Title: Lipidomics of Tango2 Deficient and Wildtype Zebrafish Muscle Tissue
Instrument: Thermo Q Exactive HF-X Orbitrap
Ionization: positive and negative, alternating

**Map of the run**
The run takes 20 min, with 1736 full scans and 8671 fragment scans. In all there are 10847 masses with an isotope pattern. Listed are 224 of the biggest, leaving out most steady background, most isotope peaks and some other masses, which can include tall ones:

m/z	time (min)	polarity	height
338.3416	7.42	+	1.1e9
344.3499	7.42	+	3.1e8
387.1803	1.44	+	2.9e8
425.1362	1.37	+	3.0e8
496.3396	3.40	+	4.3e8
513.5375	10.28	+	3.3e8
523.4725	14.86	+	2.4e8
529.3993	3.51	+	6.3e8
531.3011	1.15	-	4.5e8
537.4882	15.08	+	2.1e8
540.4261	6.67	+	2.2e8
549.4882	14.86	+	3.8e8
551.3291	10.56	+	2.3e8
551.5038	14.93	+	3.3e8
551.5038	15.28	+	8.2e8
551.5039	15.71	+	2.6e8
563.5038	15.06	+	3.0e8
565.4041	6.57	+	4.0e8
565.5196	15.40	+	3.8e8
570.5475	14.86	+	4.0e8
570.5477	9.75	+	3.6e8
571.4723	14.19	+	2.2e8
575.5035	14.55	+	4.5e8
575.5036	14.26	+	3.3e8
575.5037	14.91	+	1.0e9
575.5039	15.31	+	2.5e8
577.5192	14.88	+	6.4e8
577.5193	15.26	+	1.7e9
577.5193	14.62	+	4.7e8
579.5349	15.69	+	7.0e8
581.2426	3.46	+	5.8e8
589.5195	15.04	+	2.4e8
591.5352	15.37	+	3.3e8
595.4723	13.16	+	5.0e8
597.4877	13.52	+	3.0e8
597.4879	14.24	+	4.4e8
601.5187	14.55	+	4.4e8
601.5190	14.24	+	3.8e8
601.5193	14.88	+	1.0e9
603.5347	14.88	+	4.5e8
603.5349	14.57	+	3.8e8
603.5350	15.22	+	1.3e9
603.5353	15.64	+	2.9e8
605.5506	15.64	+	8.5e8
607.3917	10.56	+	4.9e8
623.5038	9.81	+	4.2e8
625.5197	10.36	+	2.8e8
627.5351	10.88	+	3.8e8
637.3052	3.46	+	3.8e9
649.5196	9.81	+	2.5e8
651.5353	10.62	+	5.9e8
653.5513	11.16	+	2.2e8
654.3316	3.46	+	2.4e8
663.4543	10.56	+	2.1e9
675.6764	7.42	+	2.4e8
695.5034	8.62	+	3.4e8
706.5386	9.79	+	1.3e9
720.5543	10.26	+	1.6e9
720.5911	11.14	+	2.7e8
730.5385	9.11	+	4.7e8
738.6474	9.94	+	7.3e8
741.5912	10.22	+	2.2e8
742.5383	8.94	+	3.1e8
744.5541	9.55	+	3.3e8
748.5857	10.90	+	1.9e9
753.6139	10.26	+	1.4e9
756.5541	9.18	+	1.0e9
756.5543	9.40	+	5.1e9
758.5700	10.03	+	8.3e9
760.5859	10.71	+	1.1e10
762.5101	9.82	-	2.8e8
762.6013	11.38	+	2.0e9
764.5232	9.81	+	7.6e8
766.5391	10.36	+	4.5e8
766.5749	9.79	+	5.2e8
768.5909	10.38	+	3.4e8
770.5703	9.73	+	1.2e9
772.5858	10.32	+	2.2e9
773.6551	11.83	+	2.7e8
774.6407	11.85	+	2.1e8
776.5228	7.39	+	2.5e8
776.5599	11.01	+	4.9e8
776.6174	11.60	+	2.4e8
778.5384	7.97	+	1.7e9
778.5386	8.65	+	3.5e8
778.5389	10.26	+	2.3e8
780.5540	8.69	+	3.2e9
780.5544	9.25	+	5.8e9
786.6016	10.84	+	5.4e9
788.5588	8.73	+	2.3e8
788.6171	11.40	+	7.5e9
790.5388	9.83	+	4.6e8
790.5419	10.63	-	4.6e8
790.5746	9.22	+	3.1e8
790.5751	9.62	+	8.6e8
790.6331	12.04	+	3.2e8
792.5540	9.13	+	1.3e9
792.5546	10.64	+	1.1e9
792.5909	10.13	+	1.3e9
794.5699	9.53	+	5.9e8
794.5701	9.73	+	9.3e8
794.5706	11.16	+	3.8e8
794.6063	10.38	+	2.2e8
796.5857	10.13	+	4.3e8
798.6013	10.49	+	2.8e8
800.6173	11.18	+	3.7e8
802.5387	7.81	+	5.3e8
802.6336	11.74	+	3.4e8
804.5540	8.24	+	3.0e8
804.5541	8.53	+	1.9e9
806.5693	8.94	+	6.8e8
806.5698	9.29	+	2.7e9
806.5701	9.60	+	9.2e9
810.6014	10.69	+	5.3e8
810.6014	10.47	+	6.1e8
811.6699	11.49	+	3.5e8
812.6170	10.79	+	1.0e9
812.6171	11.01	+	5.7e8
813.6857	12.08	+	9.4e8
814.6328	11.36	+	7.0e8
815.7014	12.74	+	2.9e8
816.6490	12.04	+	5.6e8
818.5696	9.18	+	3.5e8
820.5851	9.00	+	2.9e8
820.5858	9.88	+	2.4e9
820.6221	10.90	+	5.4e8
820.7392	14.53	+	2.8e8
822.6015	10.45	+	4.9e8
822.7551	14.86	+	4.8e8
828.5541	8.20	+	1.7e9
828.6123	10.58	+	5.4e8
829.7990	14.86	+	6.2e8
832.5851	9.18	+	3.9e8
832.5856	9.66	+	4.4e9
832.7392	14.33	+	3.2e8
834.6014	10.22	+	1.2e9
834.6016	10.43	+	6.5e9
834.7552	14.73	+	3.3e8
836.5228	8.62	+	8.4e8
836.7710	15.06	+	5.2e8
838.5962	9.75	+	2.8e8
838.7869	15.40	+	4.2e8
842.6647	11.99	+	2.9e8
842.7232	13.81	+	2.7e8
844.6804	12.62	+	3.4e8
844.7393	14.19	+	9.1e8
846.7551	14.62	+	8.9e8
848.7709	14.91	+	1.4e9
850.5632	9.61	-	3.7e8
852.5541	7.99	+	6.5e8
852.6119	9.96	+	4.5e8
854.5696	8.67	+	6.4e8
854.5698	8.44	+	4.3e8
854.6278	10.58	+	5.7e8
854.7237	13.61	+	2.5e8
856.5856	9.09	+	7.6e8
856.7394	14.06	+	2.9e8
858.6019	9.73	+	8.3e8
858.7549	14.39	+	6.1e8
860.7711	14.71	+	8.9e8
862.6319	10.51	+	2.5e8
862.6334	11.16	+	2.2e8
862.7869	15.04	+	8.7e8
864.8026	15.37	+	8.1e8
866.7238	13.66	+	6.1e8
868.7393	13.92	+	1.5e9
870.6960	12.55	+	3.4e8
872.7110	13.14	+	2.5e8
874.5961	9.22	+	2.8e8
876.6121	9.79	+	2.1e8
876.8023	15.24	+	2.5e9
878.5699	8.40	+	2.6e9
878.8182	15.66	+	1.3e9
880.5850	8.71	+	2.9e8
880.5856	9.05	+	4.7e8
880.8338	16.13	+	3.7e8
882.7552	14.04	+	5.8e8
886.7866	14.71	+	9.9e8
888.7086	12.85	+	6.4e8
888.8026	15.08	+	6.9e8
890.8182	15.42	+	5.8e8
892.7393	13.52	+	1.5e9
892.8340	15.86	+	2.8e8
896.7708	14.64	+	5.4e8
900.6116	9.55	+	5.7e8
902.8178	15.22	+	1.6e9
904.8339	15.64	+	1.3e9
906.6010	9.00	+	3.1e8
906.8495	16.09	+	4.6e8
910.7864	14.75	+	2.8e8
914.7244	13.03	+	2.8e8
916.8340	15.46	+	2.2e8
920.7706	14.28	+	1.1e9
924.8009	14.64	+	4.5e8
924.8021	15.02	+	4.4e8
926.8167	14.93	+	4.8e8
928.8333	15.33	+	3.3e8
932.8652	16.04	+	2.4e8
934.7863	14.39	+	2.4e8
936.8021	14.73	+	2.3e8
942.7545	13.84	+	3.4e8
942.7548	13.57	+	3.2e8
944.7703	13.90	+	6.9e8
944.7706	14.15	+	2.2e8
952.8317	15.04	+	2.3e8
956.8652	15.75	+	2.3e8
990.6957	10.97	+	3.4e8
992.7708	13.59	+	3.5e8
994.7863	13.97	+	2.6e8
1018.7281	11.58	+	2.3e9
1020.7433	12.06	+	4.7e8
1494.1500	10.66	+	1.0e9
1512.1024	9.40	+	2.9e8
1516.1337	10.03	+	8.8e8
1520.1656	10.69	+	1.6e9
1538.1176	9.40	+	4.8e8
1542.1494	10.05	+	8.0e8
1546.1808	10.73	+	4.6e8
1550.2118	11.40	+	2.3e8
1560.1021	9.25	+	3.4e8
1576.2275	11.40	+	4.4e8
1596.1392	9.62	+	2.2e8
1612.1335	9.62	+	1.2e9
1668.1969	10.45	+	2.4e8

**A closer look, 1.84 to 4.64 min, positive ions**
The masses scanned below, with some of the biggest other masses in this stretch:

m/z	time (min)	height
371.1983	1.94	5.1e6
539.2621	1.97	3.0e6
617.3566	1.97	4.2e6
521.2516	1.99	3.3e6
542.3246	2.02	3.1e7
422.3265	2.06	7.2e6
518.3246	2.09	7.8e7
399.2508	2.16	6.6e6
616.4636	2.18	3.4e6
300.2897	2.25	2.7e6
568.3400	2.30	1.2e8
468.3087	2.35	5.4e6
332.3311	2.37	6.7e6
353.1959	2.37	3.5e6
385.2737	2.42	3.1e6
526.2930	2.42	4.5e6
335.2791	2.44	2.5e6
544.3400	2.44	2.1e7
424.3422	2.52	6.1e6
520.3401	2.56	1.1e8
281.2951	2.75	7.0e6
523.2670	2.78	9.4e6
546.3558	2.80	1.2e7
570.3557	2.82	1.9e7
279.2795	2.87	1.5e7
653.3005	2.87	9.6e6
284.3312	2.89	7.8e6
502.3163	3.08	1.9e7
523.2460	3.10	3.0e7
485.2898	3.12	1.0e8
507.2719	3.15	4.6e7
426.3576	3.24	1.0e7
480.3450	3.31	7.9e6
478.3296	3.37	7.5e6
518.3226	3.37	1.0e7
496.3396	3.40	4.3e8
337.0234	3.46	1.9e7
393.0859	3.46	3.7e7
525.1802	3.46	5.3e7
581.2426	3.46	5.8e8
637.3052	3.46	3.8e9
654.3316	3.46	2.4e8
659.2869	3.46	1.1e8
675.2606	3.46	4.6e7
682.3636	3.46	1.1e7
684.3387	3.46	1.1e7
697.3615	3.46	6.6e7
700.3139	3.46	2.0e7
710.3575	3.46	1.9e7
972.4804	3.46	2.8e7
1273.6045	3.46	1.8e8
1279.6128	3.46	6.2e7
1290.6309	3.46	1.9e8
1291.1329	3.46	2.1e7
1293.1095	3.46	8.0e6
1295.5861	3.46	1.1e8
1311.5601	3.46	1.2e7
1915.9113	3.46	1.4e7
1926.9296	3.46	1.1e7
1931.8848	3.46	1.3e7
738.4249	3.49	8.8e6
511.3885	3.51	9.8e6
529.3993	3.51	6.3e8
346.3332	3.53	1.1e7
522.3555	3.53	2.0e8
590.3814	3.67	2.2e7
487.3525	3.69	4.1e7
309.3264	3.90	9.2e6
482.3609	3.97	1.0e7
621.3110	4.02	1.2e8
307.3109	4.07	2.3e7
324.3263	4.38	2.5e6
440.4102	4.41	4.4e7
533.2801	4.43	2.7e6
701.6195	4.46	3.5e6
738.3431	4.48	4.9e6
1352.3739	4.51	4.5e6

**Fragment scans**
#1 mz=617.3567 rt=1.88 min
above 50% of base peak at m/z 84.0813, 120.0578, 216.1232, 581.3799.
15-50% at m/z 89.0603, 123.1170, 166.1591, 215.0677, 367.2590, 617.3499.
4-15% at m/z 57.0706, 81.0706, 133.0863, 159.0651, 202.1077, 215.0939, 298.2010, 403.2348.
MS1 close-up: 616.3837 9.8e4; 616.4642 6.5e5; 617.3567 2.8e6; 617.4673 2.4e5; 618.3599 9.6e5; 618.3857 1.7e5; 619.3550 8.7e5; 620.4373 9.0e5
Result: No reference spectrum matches. No formula scored well. Mass differences fit HCl to 581.3799. By mass alone: 166.1591 C11H20N+, 133.0863 C6H13O3+, 123.1170 C9H15+, 89.0603 C4H9O2+, 84.0813 C5H10N+, 81.0706 C6H9+. Often a marker: 89.0603 (polyethylene glycol unit), 84.0813 (lysine or pipecolate immonium); isomers are possible.

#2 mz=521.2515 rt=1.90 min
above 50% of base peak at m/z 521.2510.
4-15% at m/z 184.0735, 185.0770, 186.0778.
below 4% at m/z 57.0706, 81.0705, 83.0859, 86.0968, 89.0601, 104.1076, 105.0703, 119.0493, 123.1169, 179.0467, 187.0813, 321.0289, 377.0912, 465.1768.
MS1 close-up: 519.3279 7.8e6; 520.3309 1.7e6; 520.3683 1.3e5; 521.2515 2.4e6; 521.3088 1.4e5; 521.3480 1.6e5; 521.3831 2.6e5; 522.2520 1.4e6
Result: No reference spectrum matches. No formula scored well. By mass alone: 123.1169 C9H15+, 105.0703 C8H9+, 104.1076 C5H14NO+, 89.0601 C4H9O2+, 86.0968 C5H12N+, 81.0705 C6H9+, 57.0706 C4H9+.

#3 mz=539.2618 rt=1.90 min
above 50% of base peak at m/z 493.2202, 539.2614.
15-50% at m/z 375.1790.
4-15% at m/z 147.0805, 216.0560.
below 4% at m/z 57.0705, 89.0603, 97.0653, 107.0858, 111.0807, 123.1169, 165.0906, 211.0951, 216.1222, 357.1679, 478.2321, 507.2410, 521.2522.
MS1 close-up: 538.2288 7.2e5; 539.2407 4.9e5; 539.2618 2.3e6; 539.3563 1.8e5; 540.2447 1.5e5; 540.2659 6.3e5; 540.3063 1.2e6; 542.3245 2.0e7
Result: Ion C29H40NaO8+, likely [M+Na]+ of C29H40O8; structure open. A better scan would help confirm this.
Fragment ions:
  539.2614 = C29H40NaO8+ (precursor)
  493.2202 = C27H34NaO7+
  375.1790 = C19H28NaO6+
  216.0560 = C14H9NaO+•
  147.0805 = C10H11O+

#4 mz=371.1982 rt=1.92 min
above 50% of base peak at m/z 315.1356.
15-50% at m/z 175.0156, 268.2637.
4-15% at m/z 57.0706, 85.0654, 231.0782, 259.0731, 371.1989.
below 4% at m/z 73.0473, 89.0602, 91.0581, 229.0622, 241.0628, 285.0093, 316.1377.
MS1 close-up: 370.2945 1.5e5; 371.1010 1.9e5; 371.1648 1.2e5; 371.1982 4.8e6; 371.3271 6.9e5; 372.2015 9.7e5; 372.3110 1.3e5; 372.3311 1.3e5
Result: Best ion formula, uncertain: C21H32KO3+. This ion alone may not settle the call.
Fragment ions:
  371.1989 = C21H32KO3+ (precursor)
  315.1356 = C17H24KO3+
  259.0731 = C13H16KO3+
  231.0782 = C12H16KO2+
  175.0156 = C8H8KO2+
  85.0654 = C5H9O+
  57.0706 = C4H9+

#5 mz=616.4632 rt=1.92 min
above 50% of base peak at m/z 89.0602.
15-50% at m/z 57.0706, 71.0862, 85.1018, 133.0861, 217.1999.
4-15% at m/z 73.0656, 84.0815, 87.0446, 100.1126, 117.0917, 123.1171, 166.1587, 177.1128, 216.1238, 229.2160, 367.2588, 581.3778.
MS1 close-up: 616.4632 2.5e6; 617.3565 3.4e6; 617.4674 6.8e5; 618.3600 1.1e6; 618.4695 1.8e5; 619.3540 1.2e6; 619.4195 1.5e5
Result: Ion formula C30H66NO11+; adduct and structure open.
Fragment ions:
  216.1238 = C10H18NO4+
  177.1128 = C8H17O4+
  166.1587 = C11H20N+
  133.0861 = C6H13O3+
  123.1171 = C9H15+
  117.0917 = C6H13O2+
  89.0602 = C4H9O2+
  87.0446 = C4H7O2+
  85.1018 = C6H13+
  73.0656 = C4H9O+
  71.0862 = C5H11+
  57.0706 = C4H9+

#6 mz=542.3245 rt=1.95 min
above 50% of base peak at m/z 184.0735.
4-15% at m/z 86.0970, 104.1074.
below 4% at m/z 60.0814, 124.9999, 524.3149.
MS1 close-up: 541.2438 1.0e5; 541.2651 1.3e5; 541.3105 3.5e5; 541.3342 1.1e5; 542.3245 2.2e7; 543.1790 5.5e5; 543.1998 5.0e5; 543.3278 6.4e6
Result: [M+H]+ of LPC 20:5, C28H48NO7P (rule-based lipid annotation).
Fragment ions:
  184.0735 = C5H15NO4P+
  104.1074 = C5H14NO+
  86.0970 = C5H12N+

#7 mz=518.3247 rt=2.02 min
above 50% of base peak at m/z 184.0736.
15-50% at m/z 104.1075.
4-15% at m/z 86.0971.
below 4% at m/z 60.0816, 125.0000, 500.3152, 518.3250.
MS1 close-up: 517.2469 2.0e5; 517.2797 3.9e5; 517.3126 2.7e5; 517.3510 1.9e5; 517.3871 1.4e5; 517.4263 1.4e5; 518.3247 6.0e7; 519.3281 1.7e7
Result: [M+H]+ of LPC 18:3, C26H48NO7P (rule-based lipid annotation). Double-bond position and branching are not determined.
Fragment ions:
  518.3250 = C26H49NO7P+ (precursor)
  184.0736 = C5H15NO4P+
  104.1075 = C5H14NO+
  86.0971 = C5H12N+

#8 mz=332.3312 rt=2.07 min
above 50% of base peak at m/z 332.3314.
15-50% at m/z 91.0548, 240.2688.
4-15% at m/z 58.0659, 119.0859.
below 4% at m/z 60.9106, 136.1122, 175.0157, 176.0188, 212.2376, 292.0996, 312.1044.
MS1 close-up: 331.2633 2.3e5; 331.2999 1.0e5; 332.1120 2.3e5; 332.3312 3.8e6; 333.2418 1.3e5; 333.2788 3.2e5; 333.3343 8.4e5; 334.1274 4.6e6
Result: Best ion formula, uncertain: C23H42N+.
Candidates for C23H42N [M]+, with the chance of each:
  dodecyl-[(4-ethylphenyl)methyl]-dimethylazanium, CCCCCCCCCCCC[N+](C)(C)Cc1ccc(CC)cc1, p=27%
  Benzyl-dimethyl-tetradecylammonium, CCCCCCCCCCCCCC[N+](C)(C)Cc1ccccc1, p=8%
  dodecyl-dimethyl-(1-phenylpropan-2-yl)azanium, CCCCCCCCCCCC[N+](C)(C)C(C)Cc1ccccc1, p=6%
  not listed, p=59%
Fragment ions:
  332.3314 = C23H42N+ (precursor)
  240.2688 = C16H34N+
  212.2376 = C14H30N+
  119.0859 = C9H11+
  91.0548 = C7H7+
  58.0659 = C3H8N+

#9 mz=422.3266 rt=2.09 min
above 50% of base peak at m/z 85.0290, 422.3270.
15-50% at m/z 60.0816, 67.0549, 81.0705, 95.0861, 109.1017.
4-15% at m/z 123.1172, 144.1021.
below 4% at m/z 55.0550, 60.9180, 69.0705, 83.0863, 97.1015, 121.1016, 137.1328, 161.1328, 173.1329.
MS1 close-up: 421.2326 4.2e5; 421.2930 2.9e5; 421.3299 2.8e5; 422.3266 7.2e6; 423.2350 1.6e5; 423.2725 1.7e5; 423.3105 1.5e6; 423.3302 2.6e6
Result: Lipid: CAR 18:3 (C25H43NO4, [M+H]+). Double-bond position and branching are not determined.
Fragment ions:
  422.3270 = C25H44NO4+ (precursor)
  144.1021 = C7H14NO2+
  123.1172 = C9H15+
  109.1017 = C8H13+
  95.0861 = C7H11+
  85.0290 = C4H5O2+
  81.0705 = C6H9+
  67.0549 = C5H7+
  60.0816 = C3H10N+

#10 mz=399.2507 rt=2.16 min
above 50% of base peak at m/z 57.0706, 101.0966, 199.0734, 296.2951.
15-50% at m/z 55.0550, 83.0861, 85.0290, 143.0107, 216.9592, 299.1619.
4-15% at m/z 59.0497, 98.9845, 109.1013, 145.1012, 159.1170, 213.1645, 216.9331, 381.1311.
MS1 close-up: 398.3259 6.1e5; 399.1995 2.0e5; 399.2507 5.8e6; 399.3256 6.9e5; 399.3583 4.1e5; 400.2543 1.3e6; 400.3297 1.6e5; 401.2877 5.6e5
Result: Best structure, with high confidence: Tri(butoxyethyl)phosphate, CCCCOCCOP(=O)(OCCOCCCC)OCCOCCCC (C18H39O7P, [M+H]+). Likely class: Organic phosphoric acids and derivatives.
Candidates for C18H39O7P [M+H]+, with the chance of each:
  Tri(butoxyethyl)phosphate, CCCCOCCOP(=O)(OCCOCCCC)OCCOCCCC, p=93%
  not listed, p=7%
Fragment ions:
  299.1619 = C12H28O6P+ (piece *OP(=O)(OCCOCCCC)OCCOCCCC)
  213.1645 = C16H21+
  199.0734 = C6H16O5P+
  159.1170 = C12H15+
  145.1012 = C11H13+
  143.0107 = C2H8O5P+
  109.1013 = C8H13+
  101.0966 = C6H13O+ (piece *CCOCCCC)
  98.9845 = H4O4P+
  85.0290 = C4H5O2+
  83.0861 = C6H11+
  59.0497 = C3H7O+
  57.0706 = C4H9+ (piece *CCCC)
  55.0550 = C4H7+

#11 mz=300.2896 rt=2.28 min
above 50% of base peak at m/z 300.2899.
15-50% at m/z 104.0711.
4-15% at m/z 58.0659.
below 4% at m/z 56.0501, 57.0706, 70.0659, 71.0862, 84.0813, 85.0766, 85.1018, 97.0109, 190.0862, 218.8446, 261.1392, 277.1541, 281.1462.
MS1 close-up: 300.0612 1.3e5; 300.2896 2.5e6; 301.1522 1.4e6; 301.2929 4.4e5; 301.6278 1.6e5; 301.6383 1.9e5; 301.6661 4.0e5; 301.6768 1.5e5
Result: Ion formula C18H38NO2+; adduct and structure open.
Candidates, with the chance of each:
  laurcetium, CCCCCCCCCCCC[N+](C)(C)CC(=O)OCC as [M]+, p=6%
  carboxymethyl-dimethyl-tetradecylazanium, CCCCCCCCCCCCCC[N+](C)(C)CC(=O)O as [M+H]+, p=4%
  not listed, p=90%
Fragment ions:
  300.2899 = C18H38NO2+ (precursor)
  104.0711 = C4H10NO2+
  85.1018 = C6H13+
  84.0813 = C5H10N+
  71.0862 = C5H11+
  70.0659 = C4H8N+
  58.0659 = C3H8N+
  57.0706 = C4H9+

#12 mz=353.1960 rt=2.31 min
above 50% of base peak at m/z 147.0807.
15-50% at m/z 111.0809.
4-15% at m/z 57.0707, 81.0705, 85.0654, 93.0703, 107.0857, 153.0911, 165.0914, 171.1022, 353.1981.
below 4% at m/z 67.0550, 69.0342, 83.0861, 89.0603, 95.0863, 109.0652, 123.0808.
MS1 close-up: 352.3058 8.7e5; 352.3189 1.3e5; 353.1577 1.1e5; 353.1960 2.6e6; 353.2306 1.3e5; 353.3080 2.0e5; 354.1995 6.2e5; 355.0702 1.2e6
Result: Ion formula C19H29O6+; adduct and structure open.
Fragment ions:
  353.1981 = C19H29O6+ (precursor)
  171.1022 = C9H15O3+
  165.0914 = C10H13O2+
  153.0911 = C9H13O2+
  147.0807 = C10H11O+
  111.0809 = C7H11O+
  107.0857 = C8H11+
  93.0703 = C7H9+
  85.0654 = C5H9O+
  81.0705 = C6H9+
  57.0707 = C4H9+

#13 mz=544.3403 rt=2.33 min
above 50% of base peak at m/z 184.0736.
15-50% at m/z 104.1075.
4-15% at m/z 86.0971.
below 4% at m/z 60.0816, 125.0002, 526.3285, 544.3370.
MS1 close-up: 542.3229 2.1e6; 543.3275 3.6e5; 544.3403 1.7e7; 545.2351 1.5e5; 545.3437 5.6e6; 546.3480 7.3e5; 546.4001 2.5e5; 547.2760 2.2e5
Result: [M+H]+ of LPC 20:4, C28H50NO7P (rule-based lipid annotation).
Fragment ions:
  544.3370 = C28H51NO7P+ (precursor)
  184.0736 = C5H15NO4P+
  104.1075 = C5H14NO+
  86.0971 = C5H12N+

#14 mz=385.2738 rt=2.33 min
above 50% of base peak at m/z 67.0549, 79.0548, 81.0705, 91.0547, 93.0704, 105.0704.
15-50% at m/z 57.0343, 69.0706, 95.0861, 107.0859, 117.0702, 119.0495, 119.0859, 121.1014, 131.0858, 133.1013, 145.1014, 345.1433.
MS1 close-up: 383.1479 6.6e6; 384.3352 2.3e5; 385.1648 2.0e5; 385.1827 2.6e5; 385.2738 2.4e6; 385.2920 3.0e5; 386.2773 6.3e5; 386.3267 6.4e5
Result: Ion formula C25H37O3+; adduct and structure open.
Fragment ions:
  145.1014 = C11H13+
  133.1013 = C10H13+
  131.0858 = C10H11+
  121.1014 = C9H13+
  119.0859 = C9H11+
  119.0495 = C8H7O+
  117.0702 = C9H9+
  107.0859 = C8H11+
  105.0704 = C8H9+
  95.0861 = C7H11+
  93.0704 = C7H9+
  91.0547 = C7H7+
  81.0705 = C6H9+
  79.0548 = C6H7+
  69.0706 = C5H9+
  67.0549 = C5H7+
  57.0343 = C3H5O+

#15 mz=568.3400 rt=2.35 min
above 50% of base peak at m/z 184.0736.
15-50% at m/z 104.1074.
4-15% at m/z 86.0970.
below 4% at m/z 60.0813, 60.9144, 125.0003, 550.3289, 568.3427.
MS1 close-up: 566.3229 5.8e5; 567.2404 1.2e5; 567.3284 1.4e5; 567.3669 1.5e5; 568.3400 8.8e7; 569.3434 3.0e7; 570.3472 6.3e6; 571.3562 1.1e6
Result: Level 3: LPC 22:6 | C30H50NO7P | [M+H]+. Double-bond position and branching are not determined.
Fragment ions:
  568.3427 = C30H51NO7P+ (precursor)
  184.0736 = C5H15NO4P+
  104.1074 = C5H14NO+
  86.0970 = C5H12N+

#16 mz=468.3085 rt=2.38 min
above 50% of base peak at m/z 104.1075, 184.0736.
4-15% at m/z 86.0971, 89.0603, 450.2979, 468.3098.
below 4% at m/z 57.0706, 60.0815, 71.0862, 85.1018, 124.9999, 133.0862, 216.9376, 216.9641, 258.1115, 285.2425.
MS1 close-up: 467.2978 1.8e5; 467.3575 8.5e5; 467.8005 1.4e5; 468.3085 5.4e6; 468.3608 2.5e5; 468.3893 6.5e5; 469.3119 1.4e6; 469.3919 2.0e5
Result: Lipid: LPC 14:0 (C22H46NO7P, [M+H]+). The spectrum gives chain length, not branching or attachment site.
Fragment ions:
  468.3098 = C22H47NO7P+ (precursor)
  450.2979 = C22H45NO6P+
  184.0736 = C5H15NO4P+
  104.1075 = C5H14NO+
  89.0603 = C4H9O2+
  86.0971 = C5H12N+

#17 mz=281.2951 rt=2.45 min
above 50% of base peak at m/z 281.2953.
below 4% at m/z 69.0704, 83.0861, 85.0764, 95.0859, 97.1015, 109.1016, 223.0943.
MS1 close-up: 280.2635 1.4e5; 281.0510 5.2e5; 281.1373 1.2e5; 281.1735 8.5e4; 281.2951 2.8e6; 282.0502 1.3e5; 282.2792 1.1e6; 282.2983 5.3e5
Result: Best ion formula, uncertain: C18H37N2+.
Fragment ions:
  281.2953 = C18H37N2+ (precursor)
  109.1016 = C8H13+
  97.1015 = C7H13+
  95.0859 = C7H11+
  85.0764 = C4H9N2+
  83.0861 = C6H11+
  69.0704 = C5H9+

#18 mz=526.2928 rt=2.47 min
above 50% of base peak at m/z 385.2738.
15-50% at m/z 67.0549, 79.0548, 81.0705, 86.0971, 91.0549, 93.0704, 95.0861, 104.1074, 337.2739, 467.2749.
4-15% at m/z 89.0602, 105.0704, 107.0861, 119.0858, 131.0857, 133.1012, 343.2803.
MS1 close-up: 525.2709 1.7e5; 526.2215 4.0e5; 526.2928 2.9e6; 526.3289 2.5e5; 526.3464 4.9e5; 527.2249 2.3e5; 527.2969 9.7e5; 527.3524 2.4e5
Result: lysophosphatidylethanolamine; LPE 22:6; C27H44NO7P; [M+H]+. The chain is known only by its carbons and double bonds.
Fragment ions:
  337.2739 = C21H37O3+
  133.1012 = C10H13+
  131.0857 = C10H11+
  119.0858 = C9H11+
  107.0861 = C8H11+
  105.0704 = C8H9+
  95.0861 = C7H11+
  93.0704 = C7H9+
  91.0549 = C7H7+
  81.0705 = C6H9+
  79.0548 = C6H7+
  67.0549 = C5H7+

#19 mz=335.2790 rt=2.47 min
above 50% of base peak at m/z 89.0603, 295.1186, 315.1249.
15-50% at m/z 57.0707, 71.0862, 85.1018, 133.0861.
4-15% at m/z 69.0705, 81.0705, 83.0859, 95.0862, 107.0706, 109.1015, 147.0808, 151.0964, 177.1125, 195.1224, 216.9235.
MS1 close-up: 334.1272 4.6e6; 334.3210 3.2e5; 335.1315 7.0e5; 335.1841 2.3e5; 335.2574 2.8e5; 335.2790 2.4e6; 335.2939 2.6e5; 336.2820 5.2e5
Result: Ion C18H39O5+, likely [M+H]+ of C18H38O5; structure open. Likely class: Organooxygen compounds.
Candidates for C18H38O5 [M+H]+, with the chance of each:
  2-[2-[2-(2-decoxyethoxy)ethoxy]ethoxy]ethanol, CCCCCCCCCCOCCOCCOCCOCCO, p=41%
  not listed, p=59%
Fragment ions:
  151.0964 = C6H15O4+
  109.1015 = C8H13+
  107.0706 = C4H11O3+
  95.0862 = C7H11+
  85.1018 = C6H13+
  83.0859 = C6H11+
  81.0705 = C6H9+
  71.0862 = C5H11+
  69.0705 = C5H9+
  57.0707 = C4H9+

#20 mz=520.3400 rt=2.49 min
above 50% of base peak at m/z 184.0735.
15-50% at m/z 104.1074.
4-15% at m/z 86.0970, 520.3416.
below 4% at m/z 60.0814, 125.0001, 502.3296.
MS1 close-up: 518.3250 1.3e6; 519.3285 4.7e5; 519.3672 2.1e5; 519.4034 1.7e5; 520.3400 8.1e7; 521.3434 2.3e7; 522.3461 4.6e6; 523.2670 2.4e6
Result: lysophosphatidylcholine; LPC 18:2; C26H50NO7P; [M+H]+.
Fragment ions:
  520.3416 = C26H51NO7P+ (precursor)
  184.0735 = C5H15NO4P+
  104.1074 = C5H14NO+
  86.0970 = C5H12N+

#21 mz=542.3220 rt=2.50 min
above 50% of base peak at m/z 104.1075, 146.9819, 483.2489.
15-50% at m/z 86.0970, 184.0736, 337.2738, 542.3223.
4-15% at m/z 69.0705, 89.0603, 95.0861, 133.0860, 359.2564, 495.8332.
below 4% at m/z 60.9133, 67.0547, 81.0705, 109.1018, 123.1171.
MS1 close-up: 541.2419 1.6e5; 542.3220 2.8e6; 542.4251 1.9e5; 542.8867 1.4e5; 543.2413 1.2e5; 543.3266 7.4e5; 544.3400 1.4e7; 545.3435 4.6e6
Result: Ion C26H50NNaO7P+, likely [M+Na]+ of C26H50NO7P; structure open. Likely class: Glycerophospholipids.
Fragment ions:
  542.3223 = C26H50NNaO7P+ (precursor)
  483.2489 = C23H41NaO7P+
  359.2564 = C21H36NaO3+
  146.9819 = C2H5NaO4P+
  104.1075 = C5H14NO+
  95.0861 = C7H11+
  86.0970 = C5H12N+
  69.0705 = C5H9+

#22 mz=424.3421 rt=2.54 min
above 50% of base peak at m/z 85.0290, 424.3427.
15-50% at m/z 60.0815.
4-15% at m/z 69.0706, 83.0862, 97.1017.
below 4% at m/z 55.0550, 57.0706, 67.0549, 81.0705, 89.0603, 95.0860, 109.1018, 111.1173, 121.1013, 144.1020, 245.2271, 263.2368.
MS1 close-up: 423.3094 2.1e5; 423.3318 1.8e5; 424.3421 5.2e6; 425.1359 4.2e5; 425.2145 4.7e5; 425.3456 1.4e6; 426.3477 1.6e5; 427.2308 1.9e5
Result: Ion formula C25H46NO4+; adduct and structure open.
Fragment ions:
  424.3427 = C25H46NO4+ (precursor)
  97.1017 = C7H13+
  85.0290 = C4H5O2+
  83.0862 = C6H11+
  69.0706 = C5H9+
  60.0815 = C3H10N+

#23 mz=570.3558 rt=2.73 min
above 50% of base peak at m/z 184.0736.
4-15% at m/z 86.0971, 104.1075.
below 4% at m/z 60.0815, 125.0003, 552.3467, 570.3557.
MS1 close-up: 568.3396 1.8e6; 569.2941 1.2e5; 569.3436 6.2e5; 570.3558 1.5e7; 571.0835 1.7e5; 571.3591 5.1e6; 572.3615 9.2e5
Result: LPC 22:5, C30H52NO7P, [M+H]+; lysophosphatidylcholine by its class-specific fragments. Double-bond position and branching are not determined.
Fragment ions:
  570.3557 = C30H53NO7P+ (precursor)
  184.0736 = C5H15NO4P+
  104.1075 = C5H14NO+
  86.0971 = C5H12N+

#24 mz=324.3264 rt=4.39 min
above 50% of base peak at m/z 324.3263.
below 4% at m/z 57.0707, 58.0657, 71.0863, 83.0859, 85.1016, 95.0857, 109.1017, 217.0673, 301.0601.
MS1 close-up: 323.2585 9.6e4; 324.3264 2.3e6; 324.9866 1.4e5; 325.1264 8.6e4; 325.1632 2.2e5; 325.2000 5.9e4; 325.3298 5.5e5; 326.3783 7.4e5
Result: Best ion formula, uncertain: C21H42NO+.
Fragment ions:
  324.3263 = C21H42NO+ (precursor)
  109.1017 = C8H13+
  95.0857 = C7H11+
  85.1016 = C6H13+
  83.0859 = C6H11+
  71.0863 = C5H11+
  58.0657 = C3H8N+
  57.0707 = C4H9+

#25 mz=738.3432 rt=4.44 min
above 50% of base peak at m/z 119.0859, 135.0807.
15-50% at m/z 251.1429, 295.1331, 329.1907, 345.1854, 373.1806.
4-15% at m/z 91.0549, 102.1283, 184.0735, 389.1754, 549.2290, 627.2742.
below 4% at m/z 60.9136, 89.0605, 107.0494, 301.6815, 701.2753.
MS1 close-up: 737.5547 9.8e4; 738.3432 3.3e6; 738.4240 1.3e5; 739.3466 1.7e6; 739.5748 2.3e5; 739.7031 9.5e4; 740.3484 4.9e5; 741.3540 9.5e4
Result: Ion C47H48NO7+, likely [M+NH4]+ of C47H44O7; structure open. Likely class: Benzene and substituted derivatives.
Candidates for C47H44O7 [M+NH4]+, with the chance of each:
  CC(C)(c1ccccc1)c1ccc(OC(=O)Oc2ccc(C(C)(C)c3ccc(OC(=O)Oc4ccc(C(C)(C)c5ccc(O)cc5)cc4)cc3)cc2)cc1 (in silico), p=12%
  not listed, p=88%
Fragment ions:
  627.2742 = C41H39O6+
  549.2290 = C35H33O6+
  389.1754 = C25H25O4+
  373.1806 = C25H25O3+
  345.1854 = C24H25O2+
  329.1907 = C24H25O+
  295.1331 = C19H19O3+
  251.1429 = C18H19O+
  135.0807 = C9H11O+
  119.0859 = C9H11+
  91.0549 = C7H7+

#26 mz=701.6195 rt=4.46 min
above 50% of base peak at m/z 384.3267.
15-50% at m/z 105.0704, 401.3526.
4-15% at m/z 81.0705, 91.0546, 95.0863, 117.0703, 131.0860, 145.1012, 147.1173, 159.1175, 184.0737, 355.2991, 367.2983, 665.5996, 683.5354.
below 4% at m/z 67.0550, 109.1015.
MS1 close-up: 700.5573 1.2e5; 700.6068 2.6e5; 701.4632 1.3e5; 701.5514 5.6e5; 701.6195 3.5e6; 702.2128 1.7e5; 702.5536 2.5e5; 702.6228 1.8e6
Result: Best ion formula, uncertain: C44H81N2O4+. Likely class: Fatty Acyls.
Candidates for C44H80N2O4 [M+H]+, with the chance of each:
  CCCCCCC(O)CCCCCCCCCCC(=O)NCc1cccc(CNC(=O)CCCCCCCCCCC(O)CCCCCC)c1, p=42%
  not listed, p=58%
Fragment ions:
  665.5996 = C44H77N2O2+
  401.3526 = C26H45N2O+
  384.3267 = C26H42NO+
  367.2983 = C21H39N2O3+
  159.1175 = C12H15+
  147.1173 = C11H15+
  145.1012 = C11H13+
  131.0860 = C10H11+
  117.0703 = C9H9+
  105.0704 = C8H9+
  95.0863 = C7H11+
  91.0546 = C7H7+
  81.0705 = C6H9+

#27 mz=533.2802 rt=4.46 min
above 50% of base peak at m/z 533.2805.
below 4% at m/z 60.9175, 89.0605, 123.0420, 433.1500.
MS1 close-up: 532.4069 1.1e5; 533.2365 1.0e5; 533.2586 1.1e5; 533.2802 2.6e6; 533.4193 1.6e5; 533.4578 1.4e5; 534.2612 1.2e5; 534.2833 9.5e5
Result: Best ion formula, uncertain: C35H37N2O3+.

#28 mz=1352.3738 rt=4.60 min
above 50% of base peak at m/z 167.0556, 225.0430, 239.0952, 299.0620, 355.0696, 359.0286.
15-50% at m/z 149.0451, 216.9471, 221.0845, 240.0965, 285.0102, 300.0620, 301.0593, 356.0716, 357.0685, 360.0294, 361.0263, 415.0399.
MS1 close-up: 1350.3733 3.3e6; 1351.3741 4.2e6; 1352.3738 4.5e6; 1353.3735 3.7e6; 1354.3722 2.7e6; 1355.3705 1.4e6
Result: Likely siloxane background ion.

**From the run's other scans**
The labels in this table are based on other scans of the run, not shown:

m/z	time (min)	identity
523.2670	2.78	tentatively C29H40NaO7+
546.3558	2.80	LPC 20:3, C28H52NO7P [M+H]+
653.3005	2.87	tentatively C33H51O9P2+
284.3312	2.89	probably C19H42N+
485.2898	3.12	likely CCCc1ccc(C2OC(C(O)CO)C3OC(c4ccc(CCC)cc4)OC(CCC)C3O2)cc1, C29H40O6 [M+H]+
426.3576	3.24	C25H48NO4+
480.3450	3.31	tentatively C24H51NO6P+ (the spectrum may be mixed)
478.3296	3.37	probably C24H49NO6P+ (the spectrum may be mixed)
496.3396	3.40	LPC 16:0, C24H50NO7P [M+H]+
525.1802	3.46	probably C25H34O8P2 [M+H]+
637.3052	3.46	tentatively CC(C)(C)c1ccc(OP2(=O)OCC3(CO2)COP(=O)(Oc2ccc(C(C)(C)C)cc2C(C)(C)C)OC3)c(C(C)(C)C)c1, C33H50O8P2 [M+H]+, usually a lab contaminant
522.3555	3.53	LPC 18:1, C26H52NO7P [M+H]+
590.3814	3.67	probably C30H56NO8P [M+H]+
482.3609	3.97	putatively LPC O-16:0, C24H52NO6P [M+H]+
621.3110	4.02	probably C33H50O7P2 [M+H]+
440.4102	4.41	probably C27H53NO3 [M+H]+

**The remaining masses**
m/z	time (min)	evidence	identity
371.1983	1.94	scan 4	tentatively C21H32KO3+
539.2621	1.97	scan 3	probably C29H40O8 [M+Na]+
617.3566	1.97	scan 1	unassigned
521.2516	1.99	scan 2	unassigned
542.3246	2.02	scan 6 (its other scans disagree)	LPC 20:5, C28H48NO7P [M+H]+
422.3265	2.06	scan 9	CAR 18:3, C25H43NO4 [M+H]+
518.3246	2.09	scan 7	LPC 18:3, C26H48NO7P [M+H]+
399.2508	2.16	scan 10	Tri(butoxyethyl)phosphate, C18H39O7P [M+H]+, usually a lab contaminant
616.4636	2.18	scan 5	C30H66NO11+
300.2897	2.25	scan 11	C18H38NO2+
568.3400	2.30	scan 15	LPC 22:6, C30H50NO7P [M+H]+
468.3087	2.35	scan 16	LPC 14:0, C22H46NO7P [M+H]+
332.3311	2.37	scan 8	tentatively C23H42N+
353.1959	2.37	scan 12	C19H29O6+
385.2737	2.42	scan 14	C25H37O3+
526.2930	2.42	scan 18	LPE 22:6, C27H44NO7P [M+H]+
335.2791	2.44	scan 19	probably C18H38O5 [M+H]+
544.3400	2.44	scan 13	LPC 20:4, C28H50NO7P [M+H]+
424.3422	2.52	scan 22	C25H46NO4+
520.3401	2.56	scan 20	LPC 18:2, C26H50NO7P [M+H]+
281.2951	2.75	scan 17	tentatively C18H37N2+
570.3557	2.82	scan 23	LPC 22:5, C30H52NO7P [M+H]+
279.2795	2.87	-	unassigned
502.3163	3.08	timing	probably [M+NH4]+ of the molecule that gives 485.2898 (C29H40O6)
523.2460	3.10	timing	probably [M+K]+ of the molecule that gives 485.2898 (C29H40O6)
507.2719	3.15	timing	probably [M+Na]+ of the molecule that gives 485.2898 (C29H40O6)
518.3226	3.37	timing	probably [M+Na]+ of the molecule that gives 496.3396 (LPC 16:0)
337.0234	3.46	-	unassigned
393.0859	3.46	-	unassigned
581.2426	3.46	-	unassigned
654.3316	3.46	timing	probably [M+NH4]+ of the molecule that gives 637.3052 (C33H50O8P2), usually a lab contaminant
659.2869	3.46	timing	probably [M+Na]+ of the molecule that gives 637.3052 (C33H50O8P2), usually a lab contaminant
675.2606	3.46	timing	probably [M+K]+ of the molecule that gives 637.3052 (C33H50O8P2), usually a lab contaminant
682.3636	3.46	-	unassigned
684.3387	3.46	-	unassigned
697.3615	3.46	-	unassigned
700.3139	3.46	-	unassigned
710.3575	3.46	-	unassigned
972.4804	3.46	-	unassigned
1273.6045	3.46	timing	probably [2M+H]+ of the molecule that gives 637.3052 (C33H50O8P2), usually a lab contaminant
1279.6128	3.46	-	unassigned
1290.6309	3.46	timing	probably [2M+NH4]+ of the molecule that gives 637.3052 (C33H50O8P2), usually a lab contaminant
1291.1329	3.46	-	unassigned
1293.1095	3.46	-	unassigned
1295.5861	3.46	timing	probably [2M+Na]+ of the molecule that gives 637.3052 (C33H50O8P2), usually a lab contaminant
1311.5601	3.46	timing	probably [2M+K]+ of the molecule that gives 637.3052 (C33H50O8P2), usually a lab contaminant
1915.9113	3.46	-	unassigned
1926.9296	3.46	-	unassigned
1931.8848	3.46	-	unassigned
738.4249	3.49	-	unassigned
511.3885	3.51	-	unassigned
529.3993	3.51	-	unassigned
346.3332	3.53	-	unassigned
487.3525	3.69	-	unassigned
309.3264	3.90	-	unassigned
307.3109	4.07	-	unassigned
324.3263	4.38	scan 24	tentatively C21H42NO+
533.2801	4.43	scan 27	tentatively C35H37N2O3+
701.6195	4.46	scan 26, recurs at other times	tentatively C44H81N2O4+ (perhaps background, or a peak's tail)
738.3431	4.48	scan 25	probably C47H44O7 [M+NH4]+
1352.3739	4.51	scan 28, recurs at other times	probably a siloxane background ion (perhaps background, or a peak's tail)

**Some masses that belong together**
- At 3.12 min, 4 masses probably come from one molecule, likely CCCc1ccc(C2OC(C(O)CO)C3OC(c4ccc(CCC)cc4)OC(CCC)C3O2)cc1 (C29H40O6): 485.2898 [M+H]+, 507.2719 [M+Na]+, 502.3163 [M+NH4]+ and 523.2460 [M+K]+.
- At 3.40 min, 2 masses probably come from one molecule, LPC 16:0 (C24H50NO7P): 496.3396 [M+H]+ and 518.3226 [M+Na]+.
- At 3.46 min, 8 masses probably come from one molecule, tentatively CC(C)(C)c1ccc(OP2(=O)OCC3(CO2)COP(=O)(Oc2ccc(C(C)(C)C)cc2C(C)(C)C)OC3)c(C(C)(C)C)c1 (C33H50O8P2), usually a lab contaminant: 637.3052 [M+H]+, 659.2869 [M+Na]+, 654.3316 [M+NH4]+, 675.2606 [M+K]+, 1273.6045 [2M+H]+, 1295.5861 [2M+Na]+, 1290.6309 [2M+NH4]+ and 1311.5601 [2M+K]+.